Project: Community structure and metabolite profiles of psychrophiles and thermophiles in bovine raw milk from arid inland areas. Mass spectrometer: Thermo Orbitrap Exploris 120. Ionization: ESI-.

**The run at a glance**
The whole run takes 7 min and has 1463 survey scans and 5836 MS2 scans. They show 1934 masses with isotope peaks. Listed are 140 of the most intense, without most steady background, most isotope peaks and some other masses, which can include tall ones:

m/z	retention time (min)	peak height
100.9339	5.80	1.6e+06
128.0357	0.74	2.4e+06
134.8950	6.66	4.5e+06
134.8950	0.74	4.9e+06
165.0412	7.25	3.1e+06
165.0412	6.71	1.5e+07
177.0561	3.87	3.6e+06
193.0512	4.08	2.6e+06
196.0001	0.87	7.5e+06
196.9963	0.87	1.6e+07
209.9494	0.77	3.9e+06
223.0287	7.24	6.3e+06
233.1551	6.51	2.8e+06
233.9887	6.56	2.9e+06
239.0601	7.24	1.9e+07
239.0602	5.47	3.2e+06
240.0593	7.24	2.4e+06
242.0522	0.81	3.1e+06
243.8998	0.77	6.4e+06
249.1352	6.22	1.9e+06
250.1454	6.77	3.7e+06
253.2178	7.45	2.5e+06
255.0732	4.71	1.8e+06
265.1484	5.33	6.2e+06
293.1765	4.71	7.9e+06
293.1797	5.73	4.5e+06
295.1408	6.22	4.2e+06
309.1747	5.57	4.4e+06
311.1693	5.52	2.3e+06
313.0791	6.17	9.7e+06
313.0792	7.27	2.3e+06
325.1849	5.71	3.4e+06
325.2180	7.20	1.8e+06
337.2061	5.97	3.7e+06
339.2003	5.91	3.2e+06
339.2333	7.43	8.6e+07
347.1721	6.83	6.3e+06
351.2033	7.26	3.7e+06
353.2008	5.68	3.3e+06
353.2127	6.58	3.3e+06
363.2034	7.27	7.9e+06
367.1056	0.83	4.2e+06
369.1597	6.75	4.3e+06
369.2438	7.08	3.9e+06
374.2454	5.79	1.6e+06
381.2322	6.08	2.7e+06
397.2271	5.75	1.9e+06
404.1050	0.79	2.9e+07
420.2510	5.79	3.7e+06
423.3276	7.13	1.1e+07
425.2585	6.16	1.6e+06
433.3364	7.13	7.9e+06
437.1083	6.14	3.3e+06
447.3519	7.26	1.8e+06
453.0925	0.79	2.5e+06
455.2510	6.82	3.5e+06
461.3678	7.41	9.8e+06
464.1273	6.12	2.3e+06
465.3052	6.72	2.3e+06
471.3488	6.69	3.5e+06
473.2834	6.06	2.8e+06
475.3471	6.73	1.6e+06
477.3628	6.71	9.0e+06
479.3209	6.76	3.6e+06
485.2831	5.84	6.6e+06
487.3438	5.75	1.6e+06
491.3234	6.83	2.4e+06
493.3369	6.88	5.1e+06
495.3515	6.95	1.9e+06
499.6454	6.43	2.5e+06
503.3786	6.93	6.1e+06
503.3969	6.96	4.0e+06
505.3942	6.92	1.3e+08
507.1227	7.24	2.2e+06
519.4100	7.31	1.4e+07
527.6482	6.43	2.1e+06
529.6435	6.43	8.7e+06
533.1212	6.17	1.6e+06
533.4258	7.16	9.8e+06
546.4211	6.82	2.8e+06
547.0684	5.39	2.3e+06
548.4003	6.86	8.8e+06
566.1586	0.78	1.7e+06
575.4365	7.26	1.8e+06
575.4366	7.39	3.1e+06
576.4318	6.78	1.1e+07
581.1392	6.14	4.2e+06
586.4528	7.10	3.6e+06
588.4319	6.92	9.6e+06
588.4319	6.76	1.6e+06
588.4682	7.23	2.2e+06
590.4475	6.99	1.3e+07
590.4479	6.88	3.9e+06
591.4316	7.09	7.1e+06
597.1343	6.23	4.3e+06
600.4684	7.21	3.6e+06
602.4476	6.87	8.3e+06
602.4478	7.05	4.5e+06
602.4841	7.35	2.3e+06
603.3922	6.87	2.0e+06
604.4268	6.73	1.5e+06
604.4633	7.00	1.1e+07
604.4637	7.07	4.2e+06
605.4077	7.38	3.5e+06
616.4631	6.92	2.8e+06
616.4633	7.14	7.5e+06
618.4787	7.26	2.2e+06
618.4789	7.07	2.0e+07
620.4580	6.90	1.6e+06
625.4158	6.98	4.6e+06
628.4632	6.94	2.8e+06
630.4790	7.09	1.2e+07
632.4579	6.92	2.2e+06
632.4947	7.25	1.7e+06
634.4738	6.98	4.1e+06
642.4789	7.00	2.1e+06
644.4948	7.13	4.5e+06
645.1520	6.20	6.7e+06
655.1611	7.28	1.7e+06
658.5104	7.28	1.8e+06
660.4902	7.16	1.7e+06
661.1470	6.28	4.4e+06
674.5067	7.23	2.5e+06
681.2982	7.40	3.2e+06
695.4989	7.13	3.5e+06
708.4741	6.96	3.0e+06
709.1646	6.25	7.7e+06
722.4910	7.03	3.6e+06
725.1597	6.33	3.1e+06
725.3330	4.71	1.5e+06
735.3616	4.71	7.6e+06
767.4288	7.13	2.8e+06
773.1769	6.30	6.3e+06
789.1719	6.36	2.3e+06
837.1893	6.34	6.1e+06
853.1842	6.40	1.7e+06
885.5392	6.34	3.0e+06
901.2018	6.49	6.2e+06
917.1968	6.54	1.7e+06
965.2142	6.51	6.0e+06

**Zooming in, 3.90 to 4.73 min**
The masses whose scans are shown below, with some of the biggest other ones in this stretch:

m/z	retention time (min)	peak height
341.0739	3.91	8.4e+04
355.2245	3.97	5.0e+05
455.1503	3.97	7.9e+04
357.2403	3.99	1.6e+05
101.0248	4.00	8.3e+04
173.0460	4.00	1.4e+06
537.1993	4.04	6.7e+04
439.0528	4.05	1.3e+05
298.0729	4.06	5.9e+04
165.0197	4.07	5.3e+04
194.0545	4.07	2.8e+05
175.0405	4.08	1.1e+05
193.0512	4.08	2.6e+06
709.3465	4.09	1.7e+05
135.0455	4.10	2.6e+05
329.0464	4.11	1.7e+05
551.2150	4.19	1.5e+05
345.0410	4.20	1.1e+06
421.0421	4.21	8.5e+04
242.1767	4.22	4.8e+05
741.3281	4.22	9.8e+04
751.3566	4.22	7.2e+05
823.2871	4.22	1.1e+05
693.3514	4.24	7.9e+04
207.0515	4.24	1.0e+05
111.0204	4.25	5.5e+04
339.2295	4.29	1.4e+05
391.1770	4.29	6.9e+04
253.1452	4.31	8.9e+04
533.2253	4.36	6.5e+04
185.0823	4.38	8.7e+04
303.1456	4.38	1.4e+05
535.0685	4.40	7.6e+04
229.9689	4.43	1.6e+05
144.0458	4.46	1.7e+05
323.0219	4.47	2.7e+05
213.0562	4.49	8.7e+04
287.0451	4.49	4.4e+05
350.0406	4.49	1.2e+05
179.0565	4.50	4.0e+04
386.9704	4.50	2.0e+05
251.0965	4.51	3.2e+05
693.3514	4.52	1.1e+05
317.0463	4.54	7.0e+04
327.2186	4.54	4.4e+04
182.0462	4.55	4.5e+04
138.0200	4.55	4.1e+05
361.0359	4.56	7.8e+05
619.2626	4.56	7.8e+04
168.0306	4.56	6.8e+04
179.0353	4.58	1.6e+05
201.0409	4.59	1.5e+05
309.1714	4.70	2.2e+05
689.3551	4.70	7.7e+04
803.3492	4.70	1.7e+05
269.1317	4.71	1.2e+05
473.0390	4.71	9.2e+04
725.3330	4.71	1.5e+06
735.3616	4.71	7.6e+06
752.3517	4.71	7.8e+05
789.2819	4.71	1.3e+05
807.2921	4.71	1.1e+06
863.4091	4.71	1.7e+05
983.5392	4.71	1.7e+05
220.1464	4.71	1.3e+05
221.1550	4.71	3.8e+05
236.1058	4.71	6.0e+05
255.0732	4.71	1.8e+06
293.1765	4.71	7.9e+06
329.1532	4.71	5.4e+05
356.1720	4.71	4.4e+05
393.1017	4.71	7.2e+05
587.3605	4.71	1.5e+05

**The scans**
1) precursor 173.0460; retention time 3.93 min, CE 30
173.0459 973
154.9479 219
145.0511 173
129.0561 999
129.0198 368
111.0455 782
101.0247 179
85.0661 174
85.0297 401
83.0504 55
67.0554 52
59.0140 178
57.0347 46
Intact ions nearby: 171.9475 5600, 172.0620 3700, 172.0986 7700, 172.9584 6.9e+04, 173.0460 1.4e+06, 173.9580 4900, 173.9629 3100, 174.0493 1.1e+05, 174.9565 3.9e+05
Composition C7H9O5-; not identified further.
Annotated peaks: m/z 57.0347 C3H5O- loss of C4H4O4; m/z 59.0140 C2H3O2- loss of C5H6O3; m/z 67.0554 C5H7- loss of C2H2O5; m/z 83.0504 C5H7O- loss of C2H2O4; m/z 85.0297 C4H5O2- loss of C3H4O3; m/z 85.0661 C5H9O- loss of C2O4; m/z 101.0247 C4H5O3- loss of C3H4O2; m/z 111.0455 C6H7O2- loss of CH2O3; m/z 129.0198 C5H5O4- loss of C2H4O; m/z 129.0561 C6H9O3- loss of CO2; m/z 145.0511 C6H9O4- loss of CO; m/z 173.0459 precursor

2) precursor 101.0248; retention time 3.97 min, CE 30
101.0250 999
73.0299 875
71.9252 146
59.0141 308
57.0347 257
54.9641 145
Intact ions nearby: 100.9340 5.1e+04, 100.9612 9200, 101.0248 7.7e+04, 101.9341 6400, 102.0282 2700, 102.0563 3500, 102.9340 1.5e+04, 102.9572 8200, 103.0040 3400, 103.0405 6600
Composition C4H5O3-; not identified further.
Annotated peaks: m/z 57.0347 C3H5O- loss of CO2; m/z 59.0141 C2H3O2- loss of C2H2O; m/z 73.0299 C3H5O2- loss of CO; m/z 101.0250 precursor

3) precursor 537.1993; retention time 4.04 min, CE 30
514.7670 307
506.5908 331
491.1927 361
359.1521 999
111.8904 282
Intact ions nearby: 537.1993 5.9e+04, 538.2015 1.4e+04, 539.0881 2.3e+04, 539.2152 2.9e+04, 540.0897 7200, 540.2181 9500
Composition C26H33O12-; not identified further.
Annotated peaks: m/z 359.1521 C20H23O6- loss of C6H10O6; m/z 491.1927 C25H31O10- loss of CH2O2

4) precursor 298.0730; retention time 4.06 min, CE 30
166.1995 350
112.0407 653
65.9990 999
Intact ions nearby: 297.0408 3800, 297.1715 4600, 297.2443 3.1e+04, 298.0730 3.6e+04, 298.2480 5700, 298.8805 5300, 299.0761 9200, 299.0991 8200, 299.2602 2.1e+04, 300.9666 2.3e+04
Tentative composition C16H12NO5-.
Annotated peaks: m/z 65.9990 C3NO-; m/z 112.0407 C5H6NO2- loss of C11H6O3

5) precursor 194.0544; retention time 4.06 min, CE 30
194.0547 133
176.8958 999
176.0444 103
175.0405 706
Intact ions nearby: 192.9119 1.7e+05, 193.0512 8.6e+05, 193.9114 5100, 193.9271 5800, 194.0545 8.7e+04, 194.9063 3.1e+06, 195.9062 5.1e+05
Composition C10H9O4-; not identified further. The selected precursor is its M+1 isotope peak.

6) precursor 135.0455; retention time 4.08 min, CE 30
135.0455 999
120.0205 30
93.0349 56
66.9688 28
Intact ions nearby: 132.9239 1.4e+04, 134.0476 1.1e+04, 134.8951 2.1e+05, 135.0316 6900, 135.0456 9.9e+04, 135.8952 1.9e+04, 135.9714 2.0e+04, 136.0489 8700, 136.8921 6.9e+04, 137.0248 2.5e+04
Ion C8H7O2-, likely [M-H]- of C8H8O2; structure open. The spectrum may be mixed.

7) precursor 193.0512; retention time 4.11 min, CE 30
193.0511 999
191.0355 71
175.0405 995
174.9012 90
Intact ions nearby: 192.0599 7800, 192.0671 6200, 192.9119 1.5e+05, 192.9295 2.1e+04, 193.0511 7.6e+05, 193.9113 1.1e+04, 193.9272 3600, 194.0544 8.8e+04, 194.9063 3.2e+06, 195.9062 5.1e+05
Ion C10H9O4-, likely [M-H]- of C10H10O4; structure open.
Annotated peaks: m/z 175.0405 C10H7O3- loss of H2O; m/z 193.0511 precursor

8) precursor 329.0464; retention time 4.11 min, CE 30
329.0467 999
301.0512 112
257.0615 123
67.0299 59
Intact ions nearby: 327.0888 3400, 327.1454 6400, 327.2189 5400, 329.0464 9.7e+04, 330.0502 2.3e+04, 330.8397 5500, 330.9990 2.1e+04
Ion C20H9O5-, likely [M-H]- of C20H10O5; structure open.
Structure candidates for C20H10O5 [M-H]-, most likely first: 4-(1,4-dioxonaphthalen-2-yl)-3-hydroxynaphthalene-1,2-dione, O=C1C(=O)c2ccccc2C(C2=CC(=O)c3ccccc3C2=O)=C1O: 0.28; 3-(1,4-dioxonaphthalen-2-yl)-4-hydroxynaphthalene-1,2-dione, O=C1C(=O)c2ccccc2C(O)=C1C1=CC(=O)c2ccccc2C1=O: 0.11; 3-(3,4-dioxonaphthalen-1-yl)-4-hydroxynaphthalene-1,2-dione, O=C1C=C(C2=C(O)c3ccccc3C(=O)C2=O)c2ccccc2C1=O: 0.08; O=C1C(O)=c2c(c3ccc(=O)c4c(O)ccc2c4-3)-c2cccc(O)c21: 0.07; 2-(1,4-dioxonaphthalen-2-yl)-3-hydroxynaphthalene-1,4-dione, O=C1C=C(C2=C(O)C(=O)c3ccccc3C2=O)C(=O)c2ccccc21: 0.05; none of these: 0.41

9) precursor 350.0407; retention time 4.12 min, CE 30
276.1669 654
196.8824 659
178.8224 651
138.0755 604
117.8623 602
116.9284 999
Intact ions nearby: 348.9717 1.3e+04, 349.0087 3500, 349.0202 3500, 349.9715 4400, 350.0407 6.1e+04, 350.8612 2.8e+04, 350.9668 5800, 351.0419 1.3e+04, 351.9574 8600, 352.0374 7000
Reads as inorganic or metal-containing ion.

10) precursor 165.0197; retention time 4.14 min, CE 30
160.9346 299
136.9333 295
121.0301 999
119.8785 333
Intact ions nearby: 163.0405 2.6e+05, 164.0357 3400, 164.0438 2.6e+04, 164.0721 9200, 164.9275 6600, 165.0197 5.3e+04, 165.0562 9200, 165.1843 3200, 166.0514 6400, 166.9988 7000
Ion C8H5O4-, likely [M-H]- of C8H6O4; structure open.
Structure candidates for C8H6O4 [M-H]-, most likely first: Terephthalic acid, O=C(O)c1ccc(C(=O)O)cc1: 0.37; none of these: 0.63
Annotated peaks: m/z 121.0301 C7H5O2- loss of CO2

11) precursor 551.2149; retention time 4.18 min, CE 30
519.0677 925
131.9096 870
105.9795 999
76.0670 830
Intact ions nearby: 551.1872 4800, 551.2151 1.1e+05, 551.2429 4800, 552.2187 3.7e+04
Tentative composition C27H35O12-. Another ion of the same compound would help confirm this. Much of the strong signal is not assigned to this ion.

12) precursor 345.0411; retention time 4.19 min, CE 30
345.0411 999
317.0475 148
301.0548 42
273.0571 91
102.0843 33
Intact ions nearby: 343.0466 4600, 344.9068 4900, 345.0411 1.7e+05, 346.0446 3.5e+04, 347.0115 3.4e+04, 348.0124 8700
Ion C20H9O6-, likely [M-H]- of C20H10O6; structure open.
Structure candidates for C20H10O6 [M-H]-, most likely first: O=C1C(=O)c2ccccc2C(O)=C1C1=C(O)c2ccccc2C(=O)C1=O: 0.28; 3,3'-Bisjuglone, O=C1C=C(C2=CC(=O)c3cccc(O)c3C2=O)C(=O)c2c(O)cccc21: 0.14; O=C1C(C2=CC(=O)c3c(O)cccc3C2=O)=CC(=O)c2c(O)cccc21: 0.10; O=C1C=C(C2=CC(=O)c3c(O)cccc3C2=O)C(=O)c2c(O)cccc21: 0.10; O=C1C(O)=C(C2=C(O)C(=O)c3ccccc3C2=O)C(=O)c2ccccc21: 0.04; none of these: 0.34

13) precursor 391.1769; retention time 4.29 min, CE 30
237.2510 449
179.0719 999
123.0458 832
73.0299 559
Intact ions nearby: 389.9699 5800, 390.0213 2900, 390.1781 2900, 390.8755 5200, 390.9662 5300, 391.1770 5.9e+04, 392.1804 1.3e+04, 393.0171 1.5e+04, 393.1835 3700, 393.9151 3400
Tentative composition C21H27O7-.
Annotated peaks: m/z 73.0299 C3H5O2-; m/z 123.0458 C7H7O2-; m/z 179.0719 C10H11O3-

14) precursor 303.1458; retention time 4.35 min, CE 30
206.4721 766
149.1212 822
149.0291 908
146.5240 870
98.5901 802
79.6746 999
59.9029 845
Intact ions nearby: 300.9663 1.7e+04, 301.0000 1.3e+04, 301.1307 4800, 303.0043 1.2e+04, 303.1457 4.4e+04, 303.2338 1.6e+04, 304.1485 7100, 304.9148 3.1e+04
Tentative composition C14H23O7-. A better scan would help confirm this. Much of the strong signal is not assigned to this ion.

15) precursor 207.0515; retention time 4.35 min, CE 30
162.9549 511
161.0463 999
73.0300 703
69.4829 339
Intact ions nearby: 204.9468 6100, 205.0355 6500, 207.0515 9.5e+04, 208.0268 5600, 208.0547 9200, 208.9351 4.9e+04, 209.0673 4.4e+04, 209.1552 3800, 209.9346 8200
Composition C7H11O7-; not identified further.
Annotated peaks: m/z 73.0300 C3H5O2- loss of C4H6O5; m/z 161.0463 C6H9O5- loss of CH2O2

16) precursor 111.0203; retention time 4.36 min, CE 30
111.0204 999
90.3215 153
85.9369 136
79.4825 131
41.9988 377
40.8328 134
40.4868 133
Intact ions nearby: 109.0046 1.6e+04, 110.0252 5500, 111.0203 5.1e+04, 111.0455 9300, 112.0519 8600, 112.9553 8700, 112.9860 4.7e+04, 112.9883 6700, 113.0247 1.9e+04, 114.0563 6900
Composition C4H3N2O2-; not identified further. A better scan would help confirm this.

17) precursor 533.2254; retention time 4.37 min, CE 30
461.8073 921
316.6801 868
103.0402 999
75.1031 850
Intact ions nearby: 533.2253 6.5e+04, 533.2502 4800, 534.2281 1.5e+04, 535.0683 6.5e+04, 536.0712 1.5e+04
Tentative composition C24H37O13-. Much of the strong signal is not assigned to this ion.

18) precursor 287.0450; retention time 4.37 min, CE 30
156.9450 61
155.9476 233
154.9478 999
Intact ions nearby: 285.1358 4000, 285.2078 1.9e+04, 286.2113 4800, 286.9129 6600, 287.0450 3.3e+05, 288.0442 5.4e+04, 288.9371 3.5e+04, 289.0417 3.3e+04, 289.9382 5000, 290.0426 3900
Reads as inorganic or metal-containing ion. A better scan would help confirm this.

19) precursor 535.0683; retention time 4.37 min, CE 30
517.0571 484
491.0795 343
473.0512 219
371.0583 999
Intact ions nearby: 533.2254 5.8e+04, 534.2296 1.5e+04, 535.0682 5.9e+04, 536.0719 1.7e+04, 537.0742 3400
Tentative composition C30H15O10-.
Structure candidates for C30H16O10 [M-H]-, most likely first: O=C(O)c1cc(O)c2c(c1)C(=C1c3cccc(O)c3C(=O)c3c(O)cc(C(=O)O)cc31)c1cccc(O)c1C2=O: 0.10; none of these: 0.90
Annotated peaks: m/z 491.0795 C29H15O8- loss of CO2

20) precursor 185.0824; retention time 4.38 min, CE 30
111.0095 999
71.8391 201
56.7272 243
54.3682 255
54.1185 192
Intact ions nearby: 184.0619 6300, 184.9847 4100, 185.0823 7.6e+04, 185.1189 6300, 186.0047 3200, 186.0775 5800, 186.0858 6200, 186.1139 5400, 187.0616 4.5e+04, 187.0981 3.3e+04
Ion C9H13O4-, likely [M-H]- of C9H14O4; structure open. A better scan would help confirm this.
Annotated peaks: m/z 111.0095 C5H3O3- loss of C4H10O

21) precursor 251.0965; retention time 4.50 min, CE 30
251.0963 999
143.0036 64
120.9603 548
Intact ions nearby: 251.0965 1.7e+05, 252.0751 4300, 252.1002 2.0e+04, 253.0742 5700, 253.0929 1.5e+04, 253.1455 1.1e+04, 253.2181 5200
Ion C10H19O5S-, likely [M-H]- of C10H20O5S; structure open. A better scan would help confirm this.
Structure candidates for C10H20O5S [M-H]-, most likely first: 2-octoxy-2-oxoethanesulfonic acid, CCCCCCCCOC(=O)CS(=O)(=O)O: 0.40; 2-(6-methylheptoxy)-2-oxoethanesulfonic acid, CC(C)CCCCCOC(=O)CS(=O)(=O)O: 0.13; 2-(3-ethyl-4-methylpentoxy)-2-oxoethanesulfonic acid, CCC(CCOC(=O)CS(=O)(=O)O)C(C)C: 0.04; none of these: 0.43
Annotated peaks: m/z 120.9603 C2HO4S- loss of C8H18O; m/z 251.0963 precursor

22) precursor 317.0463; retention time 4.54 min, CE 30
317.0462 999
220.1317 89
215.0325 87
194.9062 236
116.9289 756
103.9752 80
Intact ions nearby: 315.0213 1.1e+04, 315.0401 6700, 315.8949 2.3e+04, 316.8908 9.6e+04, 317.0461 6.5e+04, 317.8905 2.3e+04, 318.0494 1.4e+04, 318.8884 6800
Reads as inorganic or metal-containing ion. The spectrum may be mixed.

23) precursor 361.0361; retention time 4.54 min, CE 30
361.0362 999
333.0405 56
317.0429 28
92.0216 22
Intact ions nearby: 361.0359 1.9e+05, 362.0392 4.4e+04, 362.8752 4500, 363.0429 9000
Tentative composition C20H9O7-.
Structure candidates for C20H10O7 [M-H]-, most likely first: Spiroxin C, O=C1c2c(O)ccc3c2C2(Oc4cccc5c4C3(O2)C2OC2C5=O)C2OC12: 0.15; O=C1C2=C(OC3(O)C=CC(=O)c4c(O)ccc2c43)C(=O)c2c(O)cccc21: 0.05; none of these: 0.80

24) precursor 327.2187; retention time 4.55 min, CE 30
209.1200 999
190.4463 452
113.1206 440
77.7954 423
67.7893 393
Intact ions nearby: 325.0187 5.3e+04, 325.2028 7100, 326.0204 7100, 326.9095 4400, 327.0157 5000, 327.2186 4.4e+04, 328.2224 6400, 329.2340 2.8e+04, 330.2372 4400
Tentative composition C18H31O5-. A better scan would help confirm this. Much of the strong signal is not assigned to this ion.

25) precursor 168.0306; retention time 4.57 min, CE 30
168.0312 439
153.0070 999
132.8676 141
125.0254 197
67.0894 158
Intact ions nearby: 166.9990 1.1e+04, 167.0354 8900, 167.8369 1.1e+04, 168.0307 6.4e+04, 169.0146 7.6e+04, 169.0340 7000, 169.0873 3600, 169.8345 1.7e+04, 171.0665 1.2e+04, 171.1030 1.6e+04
Composition C7H6NO4-; not identified further.
Annotated peaks: m/z 125.0254 C6H5O3- loss of HNCO; m/z 168.0312 precursor

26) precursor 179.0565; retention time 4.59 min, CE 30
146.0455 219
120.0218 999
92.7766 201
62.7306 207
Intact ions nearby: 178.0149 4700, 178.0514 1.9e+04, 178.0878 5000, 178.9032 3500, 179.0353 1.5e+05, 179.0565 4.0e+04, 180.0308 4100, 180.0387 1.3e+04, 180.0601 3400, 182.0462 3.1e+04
Composition C6H11O6-; not identified further. Another ion of the same compound would help confirm this. Much of the strong signal is not assigned to this ion. The spectrum may be mixed.

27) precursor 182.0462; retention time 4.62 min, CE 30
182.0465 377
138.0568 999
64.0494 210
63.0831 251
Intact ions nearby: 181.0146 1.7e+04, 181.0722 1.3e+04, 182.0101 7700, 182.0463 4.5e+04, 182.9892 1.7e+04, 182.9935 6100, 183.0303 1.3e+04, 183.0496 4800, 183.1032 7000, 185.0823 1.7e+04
Ion C8H8NO4-, likely [M-H]- of C8H9NO4; structure open.
Annotated peaks: m/z 138.0568 C7H8NO2- loss of CO2; m/z 182.0465 precursor

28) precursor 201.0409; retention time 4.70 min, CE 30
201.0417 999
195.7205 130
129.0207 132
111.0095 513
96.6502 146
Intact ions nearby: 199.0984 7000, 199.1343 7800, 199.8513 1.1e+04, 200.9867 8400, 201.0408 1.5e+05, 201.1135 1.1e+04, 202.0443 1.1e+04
Ion C8H9O6-, likely [M-H]- of C8H10O6; structure open.
Annotated peaks: m/z 111.0095 C5H3O3- loss of C3H6O3; m/z 201.0417 precursor

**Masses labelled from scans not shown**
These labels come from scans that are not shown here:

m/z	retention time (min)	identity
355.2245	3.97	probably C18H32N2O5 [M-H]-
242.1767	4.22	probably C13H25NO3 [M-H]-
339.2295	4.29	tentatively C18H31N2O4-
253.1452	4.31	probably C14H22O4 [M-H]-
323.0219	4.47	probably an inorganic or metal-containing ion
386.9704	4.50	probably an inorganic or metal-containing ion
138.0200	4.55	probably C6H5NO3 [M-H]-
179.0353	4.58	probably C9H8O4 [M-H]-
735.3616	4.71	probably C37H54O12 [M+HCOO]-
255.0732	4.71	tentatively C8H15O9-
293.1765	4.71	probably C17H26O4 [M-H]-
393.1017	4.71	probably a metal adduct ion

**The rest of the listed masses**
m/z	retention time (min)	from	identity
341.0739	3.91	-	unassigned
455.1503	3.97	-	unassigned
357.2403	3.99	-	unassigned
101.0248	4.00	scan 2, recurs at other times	C4H5O3- (perhaps background, or a peak's tail)
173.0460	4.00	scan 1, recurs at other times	C7H9O5- (perhaps background, or a peak's tail)
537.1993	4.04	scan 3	C26H33O12-
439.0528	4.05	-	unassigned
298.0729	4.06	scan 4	tentatively C16H12NO5-
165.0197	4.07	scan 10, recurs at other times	probably C8H6O4 [M-H]- (perhaps background, or a peak's tail)
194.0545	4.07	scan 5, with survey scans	probably an isotope peak of 193.0512
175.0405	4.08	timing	probably [M-H-H2O]- of the molecule that gives 193.0512 (C10H10O4)
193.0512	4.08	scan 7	probably C10H10O4 [M-H]-
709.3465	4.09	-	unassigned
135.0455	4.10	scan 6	probably C8H8O2 [M-H]- (the spectrum may be mixed)
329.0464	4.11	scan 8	probably C20H10O5 [M-H]-
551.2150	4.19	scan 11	tentatively C27H35O12- (the spectrum may be mixed)
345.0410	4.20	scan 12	probably C20H10O6 [M-H]-
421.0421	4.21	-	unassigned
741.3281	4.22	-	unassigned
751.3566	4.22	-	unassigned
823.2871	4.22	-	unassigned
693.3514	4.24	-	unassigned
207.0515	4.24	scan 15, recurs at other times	C7H11O7- (perhaps background, or a peak's tail)
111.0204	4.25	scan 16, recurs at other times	probably C4H3N2O2- (perhaps background, or a peak's tail)
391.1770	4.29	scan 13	tentatively C21H27O7-
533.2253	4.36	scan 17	tentatively C24H37O13- (the spectrum may be mixed)
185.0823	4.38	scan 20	probably C9H14O4 [M-H]-
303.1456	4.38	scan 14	tentatively C14H23O7- (the spectrum may be mixed)
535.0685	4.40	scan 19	tentatively C30H15O10-
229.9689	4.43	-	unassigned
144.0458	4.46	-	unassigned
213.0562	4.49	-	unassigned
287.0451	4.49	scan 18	probably an inorganic or metal-containing ion
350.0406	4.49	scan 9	probably an inorganic or metal-containing ion
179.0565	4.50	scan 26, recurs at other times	probably C6H11O6- (the spectrum may be mixed) (perhaps background, or a peak's tail)
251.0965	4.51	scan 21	probably C10H20O5S [M-H]-
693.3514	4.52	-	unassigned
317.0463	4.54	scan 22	probably an inorganic or metal-containing ion
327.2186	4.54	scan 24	tentatively C18H31O5- (the spectrum may be mixed)
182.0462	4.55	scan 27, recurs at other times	probably C8H9NO4 [M-H]- (perhaps background, or a peak's tail)
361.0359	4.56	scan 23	tentatively C20H9O7-
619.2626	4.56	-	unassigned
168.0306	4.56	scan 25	C7H6NO4-
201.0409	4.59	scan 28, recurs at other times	probably C8H10O6 [M-H]- (perhaps background, or a peak's tail)
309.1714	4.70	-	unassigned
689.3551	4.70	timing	probably [M-H]- of the molecule that gives 735.3616 (C37H54O12)
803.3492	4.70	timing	probably [M+HCOO+HCOONa]- of the molecule that gives 735.3616 (C37H54O12)
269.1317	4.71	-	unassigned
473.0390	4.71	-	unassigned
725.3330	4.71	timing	probably [M+Cl]- of the molecule that gives 735.3616 (C37H54O12)
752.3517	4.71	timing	probably [M+NO3]- of the molecule that gives 735.3616 (C37H54O12)
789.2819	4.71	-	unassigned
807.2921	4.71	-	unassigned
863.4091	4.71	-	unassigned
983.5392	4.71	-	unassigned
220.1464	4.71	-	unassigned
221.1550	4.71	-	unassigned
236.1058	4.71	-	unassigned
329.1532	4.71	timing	probably [M+Cl]- of the molecule that gives 293.1765 (C17H26O4)
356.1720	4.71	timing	probably [M+NO3]- of the molecule that gives 293.1765 (C17H26O4)
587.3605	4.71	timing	probably [2M-H]- of the molecule that gives 293.1765 (C17H26O4)

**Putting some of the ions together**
- At 4.08 min, 2 masses probably come from one molecule, C10H10O4: 193.0512 [M-H]- and 175.0405 [M-H-H2O]-.
- At 4.71 min, 5 masses probably come from one molecule, C37H54O12: 735.3616 [M+HCOO]-, 689.3551 [M-H]-, 725.3330 [M+Cl]-, 752.3517 [M+NO3]- and 803.3492 [M+HCOO+HCOONa]-.
- At 4.71 min, 4 masses probably come from one molecule, C17H26O4: 293.1765 [M-H]-, 329.1532 [M+Cl]-, 356.1720 [M+NO3]- and 587.3605 [2M-H]-.